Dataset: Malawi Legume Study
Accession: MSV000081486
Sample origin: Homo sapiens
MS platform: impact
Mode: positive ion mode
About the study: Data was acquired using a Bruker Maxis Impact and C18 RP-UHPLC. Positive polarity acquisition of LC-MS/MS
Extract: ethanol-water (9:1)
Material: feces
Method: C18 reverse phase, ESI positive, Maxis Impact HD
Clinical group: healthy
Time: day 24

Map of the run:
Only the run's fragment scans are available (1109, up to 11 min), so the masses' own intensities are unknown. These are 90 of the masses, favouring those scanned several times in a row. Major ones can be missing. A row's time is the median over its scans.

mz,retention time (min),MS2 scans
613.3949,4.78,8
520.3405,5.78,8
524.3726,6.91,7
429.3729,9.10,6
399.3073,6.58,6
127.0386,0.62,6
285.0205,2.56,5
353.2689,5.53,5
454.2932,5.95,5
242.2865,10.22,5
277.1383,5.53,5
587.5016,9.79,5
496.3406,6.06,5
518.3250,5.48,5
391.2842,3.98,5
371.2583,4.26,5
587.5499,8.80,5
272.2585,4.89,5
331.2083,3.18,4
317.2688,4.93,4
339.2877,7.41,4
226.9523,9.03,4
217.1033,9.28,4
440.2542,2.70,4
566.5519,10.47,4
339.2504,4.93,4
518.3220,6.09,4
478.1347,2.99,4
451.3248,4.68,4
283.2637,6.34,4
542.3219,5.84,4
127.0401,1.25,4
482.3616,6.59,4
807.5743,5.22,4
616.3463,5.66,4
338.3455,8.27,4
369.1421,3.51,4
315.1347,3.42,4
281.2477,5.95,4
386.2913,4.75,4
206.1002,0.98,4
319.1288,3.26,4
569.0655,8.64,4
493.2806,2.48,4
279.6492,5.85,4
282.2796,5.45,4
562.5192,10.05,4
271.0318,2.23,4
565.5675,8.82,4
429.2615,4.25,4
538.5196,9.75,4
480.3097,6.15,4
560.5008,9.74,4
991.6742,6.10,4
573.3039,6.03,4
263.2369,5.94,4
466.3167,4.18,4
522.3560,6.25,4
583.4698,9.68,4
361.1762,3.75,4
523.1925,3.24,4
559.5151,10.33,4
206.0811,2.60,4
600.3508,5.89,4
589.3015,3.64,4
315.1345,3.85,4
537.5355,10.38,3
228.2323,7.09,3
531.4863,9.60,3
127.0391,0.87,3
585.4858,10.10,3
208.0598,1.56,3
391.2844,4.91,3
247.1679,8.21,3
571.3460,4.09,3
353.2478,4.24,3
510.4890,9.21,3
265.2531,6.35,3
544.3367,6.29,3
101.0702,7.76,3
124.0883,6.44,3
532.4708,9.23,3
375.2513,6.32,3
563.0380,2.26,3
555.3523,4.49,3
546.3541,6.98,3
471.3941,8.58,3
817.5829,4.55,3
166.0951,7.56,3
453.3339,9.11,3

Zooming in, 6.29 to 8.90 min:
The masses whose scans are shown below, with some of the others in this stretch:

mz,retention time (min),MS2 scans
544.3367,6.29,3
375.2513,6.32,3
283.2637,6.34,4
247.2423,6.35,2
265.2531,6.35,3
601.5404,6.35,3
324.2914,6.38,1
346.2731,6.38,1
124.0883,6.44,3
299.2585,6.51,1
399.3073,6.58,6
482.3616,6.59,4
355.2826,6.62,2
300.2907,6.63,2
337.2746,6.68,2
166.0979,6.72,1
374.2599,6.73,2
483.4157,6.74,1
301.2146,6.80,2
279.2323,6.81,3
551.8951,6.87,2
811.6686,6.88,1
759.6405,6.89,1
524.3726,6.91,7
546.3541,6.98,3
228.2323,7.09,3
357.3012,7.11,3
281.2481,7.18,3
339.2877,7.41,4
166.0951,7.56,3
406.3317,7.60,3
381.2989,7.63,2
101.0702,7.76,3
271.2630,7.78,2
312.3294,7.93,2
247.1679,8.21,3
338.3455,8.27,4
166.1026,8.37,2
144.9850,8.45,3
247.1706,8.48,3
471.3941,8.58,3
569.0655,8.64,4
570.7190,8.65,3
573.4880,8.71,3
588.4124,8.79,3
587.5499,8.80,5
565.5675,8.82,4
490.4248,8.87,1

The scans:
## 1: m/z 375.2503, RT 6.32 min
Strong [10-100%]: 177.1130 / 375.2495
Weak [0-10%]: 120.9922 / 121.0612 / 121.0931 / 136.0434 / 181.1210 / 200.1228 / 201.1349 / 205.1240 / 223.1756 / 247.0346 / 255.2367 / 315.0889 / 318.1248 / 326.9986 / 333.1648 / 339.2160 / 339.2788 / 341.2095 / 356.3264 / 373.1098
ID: Composition C21H36NaO4+; not identified further. Another ion of the same compound would help confirm this.

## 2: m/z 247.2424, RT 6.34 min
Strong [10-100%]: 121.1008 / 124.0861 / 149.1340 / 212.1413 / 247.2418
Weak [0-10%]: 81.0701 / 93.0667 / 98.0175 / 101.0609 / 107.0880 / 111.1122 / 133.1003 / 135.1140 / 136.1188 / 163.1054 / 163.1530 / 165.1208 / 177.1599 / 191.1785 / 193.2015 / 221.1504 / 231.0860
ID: Tentative composition C18H31+.

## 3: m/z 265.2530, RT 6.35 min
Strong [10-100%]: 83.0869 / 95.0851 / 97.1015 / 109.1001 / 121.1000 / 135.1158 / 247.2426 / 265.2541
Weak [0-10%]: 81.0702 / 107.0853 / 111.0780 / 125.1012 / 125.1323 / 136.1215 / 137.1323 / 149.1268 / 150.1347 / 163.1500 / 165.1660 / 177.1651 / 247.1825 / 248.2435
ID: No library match. No formula scored well. Precursor loses H2O to 247.2426. Small ions: 137.1323 C10H17+, 125.1323 C9H17+, 107.0853 C8H11+, 97.1015 C7H13+, 95.0851 C7H11+, 81.0702 C6H9+.

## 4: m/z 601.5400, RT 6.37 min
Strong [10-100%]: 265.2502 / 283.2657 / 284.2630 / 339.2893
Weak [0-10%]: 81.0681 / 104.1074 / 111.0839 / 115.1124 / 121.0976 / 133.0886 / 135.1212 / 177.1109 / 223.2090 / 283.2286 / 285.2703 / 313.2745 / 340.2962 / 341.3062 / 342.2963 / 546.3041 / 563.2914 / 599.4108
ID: Tentative composition C36H73O6+.

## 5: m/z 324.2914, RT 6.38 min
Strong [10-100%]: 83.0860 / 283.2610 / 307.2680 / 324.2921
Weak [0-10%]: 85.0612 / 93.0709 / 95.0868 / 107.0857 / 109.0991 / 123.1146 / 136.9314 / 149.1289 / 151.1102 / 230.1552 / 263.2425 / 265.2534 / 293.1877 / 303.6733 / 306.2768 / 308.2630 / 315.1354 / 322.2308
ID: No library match. No formula scored well. Small ions: 107.0857 C8H11+.

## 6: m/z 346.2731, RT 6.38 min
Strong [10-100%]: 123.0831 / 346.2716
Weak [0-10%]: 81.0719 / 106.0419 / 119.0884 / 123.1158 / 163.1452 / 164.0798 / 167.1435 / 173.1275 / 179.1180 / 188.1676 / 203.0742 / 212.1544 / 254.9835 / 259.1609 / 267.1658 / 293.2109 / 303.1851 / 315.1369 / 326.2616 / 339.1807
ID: Tentative composition C22H36NO2+. A better scan would help confirm this.

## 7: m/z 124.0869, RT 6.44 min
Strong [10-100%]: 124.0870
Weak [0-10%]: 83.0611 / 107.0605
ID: Composition C6H10N3+; not identified further. Estimated probability 0.97. Class: Diazines. A better scan would help confirm this.
Annotated peaks: m/z 83.0611 C4H7N2+ loss of C2H3N; m/z 107.0605 C6H7N2+ loss of NH3; m/z 124.0870 C6H10N3+ (precursor)

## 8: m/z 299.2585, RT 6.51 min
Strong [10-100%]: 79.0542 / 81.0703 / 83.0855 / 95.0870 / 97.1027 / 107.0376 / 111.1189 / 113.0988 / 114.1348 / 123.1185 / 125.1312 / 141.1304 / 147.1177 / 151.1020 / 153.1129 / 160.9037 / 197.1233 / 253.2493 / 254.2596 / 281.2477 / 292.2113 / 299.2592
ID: Composition C18H35O3+; not identified further.

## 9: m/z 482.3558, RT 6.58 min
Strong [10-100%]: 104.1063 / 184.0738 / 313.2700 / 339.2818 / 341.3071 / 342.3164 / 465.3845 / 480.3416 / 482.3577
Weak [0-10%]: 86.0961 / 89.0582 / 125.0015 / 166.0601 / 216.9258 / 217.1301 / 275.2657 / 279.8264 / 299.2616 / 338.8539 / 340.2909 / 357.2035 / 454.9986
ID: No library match. No formula scored well. Small ions: 104.1063 C5H14NO+, 86.0961 C5H12N+. Commonly read as 104.1063 (choline), though other structures fit.

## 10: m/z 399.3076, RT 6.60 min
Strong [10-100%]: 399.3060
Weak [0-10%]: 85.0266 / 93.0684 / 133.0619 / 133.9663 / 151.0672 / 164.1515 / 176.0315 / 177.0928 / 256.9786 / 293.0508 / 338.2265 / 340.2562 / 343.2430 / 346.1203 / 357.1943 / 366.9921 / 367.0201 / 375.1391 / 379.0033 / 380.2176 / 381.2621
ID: Tentative composition C21H44NaO5+. Another ion of the same compound would help confirm this.

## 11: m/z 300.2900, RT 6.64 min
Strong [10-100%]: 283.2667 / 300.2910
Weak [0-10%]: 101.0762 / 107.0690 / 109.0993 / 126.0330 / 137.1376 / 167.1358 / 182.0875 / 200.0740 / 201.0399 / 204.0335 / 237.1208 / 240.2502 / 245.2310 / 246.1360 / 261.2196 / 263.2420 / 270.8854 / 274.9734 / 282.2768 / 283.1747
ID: Tentative composition C18H38NO2+.

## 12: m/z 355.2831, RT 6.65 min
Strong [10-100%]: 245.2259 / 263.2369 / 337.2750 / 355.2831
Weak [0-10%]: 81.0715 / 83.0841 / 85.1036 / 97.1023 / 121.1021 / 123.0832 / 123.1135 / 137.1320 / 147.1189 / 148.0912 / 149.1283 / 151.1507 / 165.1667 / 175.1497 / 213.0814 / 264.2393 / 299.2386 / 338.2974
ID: Composition C21H39O4+; not identified further. A better scan would help confirm this.

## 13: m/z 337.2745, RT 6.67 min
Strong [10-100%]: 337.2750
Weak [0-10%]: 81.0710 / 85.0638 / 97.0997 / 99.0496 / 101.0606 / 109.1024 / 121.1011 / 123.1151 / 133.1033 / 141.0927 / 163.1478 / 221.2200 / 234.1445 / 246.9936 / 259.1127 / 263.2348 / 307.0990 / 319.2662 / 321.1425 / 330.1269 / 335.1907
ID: Composition C21H37O3+; not identified further. A better scan would help confirm this.

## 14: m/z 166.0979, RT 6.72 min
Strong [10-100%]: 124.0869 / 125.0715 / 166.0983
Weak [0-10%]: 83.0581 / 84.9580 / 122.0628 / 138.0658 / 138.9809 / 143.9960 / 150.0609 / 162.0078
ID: C8H12N3O+; most likely C8H11N3O as [M+H]+. No structure assigned. A better scan would help confirm this. Estimated probability 0.90.
Annotated peaks: m/z 124.0869 C6H10N3+ loss of C2H2O; m/z 125.0715 C6H9N2O+ loss of C2H3N; m/z 138.0658 C6H8N3O+ loss of C2H4; m/z 166.0983 C8H12N3O+ (precursor)

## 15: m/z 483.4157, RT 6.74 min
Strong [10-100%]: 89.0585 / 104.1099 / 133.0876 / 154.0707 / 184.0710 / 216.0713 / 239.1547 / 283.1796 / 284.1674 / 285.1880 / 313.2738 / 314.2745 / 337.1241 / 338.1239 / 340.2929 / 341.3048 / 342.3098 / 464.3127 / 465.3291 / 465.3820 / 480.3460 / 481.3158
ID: Tentative composition C28H55N2O4+.

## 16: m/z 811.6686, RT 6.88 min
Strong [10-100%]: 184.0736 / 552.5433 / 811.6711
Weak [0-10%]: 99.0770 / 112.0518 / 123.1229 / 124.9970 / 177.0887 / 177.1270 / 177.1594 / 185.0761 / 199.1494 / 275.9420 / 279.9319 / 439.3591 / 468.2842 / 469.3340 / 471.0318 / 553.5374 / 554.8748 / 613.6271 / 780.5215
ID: Lipid: SM 42:3;O2 (C47H91N2O6P, [M+H]+). Sum composition; the individual chains are not resolved.
Annotated peaks: m/z 124.9970 C4HN2O3+; m/z 177.1270 C12H17O+; m/z 177.1594 C8H21N2O2+; m/z 184.0736 C5H15NO4P+; m/z 811.6711 C47H92N2O6P+ (precursor)

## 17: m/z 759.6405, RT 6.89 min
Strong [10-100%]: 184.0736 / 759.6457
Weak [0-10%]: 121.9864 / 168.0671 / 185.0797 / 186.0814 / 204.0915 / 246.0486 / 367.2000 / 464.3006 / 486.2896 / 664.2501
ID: [M+H]+ of SM 38:1;O2, C43H87N2O6P (rule-based lipid annotation). Only the total of carbons and double bonds is known.
Annotated peaks: m/z 184.0736 C5H15NO4P+

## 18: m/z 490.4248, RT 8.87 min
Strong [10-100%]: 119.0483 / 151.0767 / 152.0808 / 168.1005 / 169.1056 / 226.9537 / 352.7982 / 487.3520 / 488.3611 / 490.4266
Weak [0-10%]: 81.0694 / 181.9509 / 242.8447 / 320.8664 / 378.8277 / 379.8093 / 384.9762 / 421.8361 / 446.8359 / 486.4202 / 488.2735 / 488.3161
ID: Composition C31H56NO3+; not identified further.

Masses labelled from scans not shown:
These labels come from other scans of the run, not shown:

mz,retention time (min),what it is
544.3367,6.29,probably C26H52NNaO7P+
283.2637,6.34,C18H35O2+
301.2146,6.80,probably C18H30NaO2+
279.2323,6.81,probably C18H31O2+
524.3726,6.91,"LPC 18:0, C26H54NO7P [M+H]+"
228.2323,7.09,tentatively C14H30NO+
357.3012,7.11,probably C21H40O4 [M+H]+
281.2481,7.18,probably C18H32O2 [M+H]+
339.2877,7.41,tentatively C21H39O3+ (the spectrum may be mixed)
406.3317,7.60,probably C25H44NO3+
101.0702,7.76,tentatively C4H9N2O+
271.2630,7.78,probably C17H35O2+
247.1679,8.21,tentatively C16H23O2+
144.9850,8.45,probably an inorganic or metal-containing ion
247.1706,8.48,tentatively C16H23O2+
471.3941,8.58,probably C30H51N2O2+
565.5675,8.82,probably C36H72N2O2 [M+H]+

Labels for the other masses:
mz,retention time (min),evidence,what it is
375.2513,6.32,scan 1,probably C21H36NaO4+
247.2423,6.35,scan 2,tentatively C18H31+
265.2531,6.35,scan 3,unlabelled
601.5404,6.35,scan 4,tentatively C36H73O6+
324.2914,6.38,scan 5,unlabelled
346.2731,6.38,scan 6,tentatively C22H36NO2+
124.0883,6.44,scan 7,probably C6H10N3+
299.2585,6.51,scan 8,probably C18H35O3+
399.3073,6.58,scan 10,tentatively C21H44NaO5+
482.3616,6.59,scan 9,unlabelled
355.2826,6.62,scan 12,probably C21H39O4+
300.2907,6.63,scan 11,tentatively C18H38NO2+
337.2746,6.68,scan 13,probably C21H37O3+
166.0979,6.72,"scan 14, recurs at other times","probably C8H11N3O [M+H]+ (perhaps background, or a peak's tail)"
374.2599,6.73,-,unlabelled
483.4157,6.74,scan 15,tentatively C28H55N2O4+
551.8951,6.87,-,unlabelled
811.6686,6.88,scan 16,"SM 42:3;O2, C47H91N2O6P [M+H]+"
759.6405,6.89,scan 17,"SM 38:1;O2, C43H87N2O6P [M+H]+"
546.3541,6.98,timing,probably [M+Na]+ of the molecule that gives 524.3726 (LPC 18:0)
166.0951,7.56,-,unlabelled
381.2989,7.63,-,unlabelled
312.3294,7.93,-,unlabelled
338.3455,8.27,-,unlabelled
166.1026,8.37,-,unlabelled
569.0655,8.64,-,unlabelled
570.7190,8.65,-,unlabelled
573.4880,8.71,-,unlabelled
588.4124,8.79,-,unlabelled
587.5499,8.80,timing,probably [M+Na]+ of the molecule that gives 565.5675 (C36H72N2O2)
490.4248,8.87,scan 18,probably C31H56NO3+

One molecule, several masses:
- At 6.91 min, 2 masses probably come from one molecule, LPC 18:0 (C26H54NO7P): 524.3726 [M+H]+ and 546.3541 [M+Na]+.
- At 8.82 min, 2 masses probably come from one molecule, C36H72N2O2: 565.5675 [M+H]+ and 587.5499 [M+Na]+.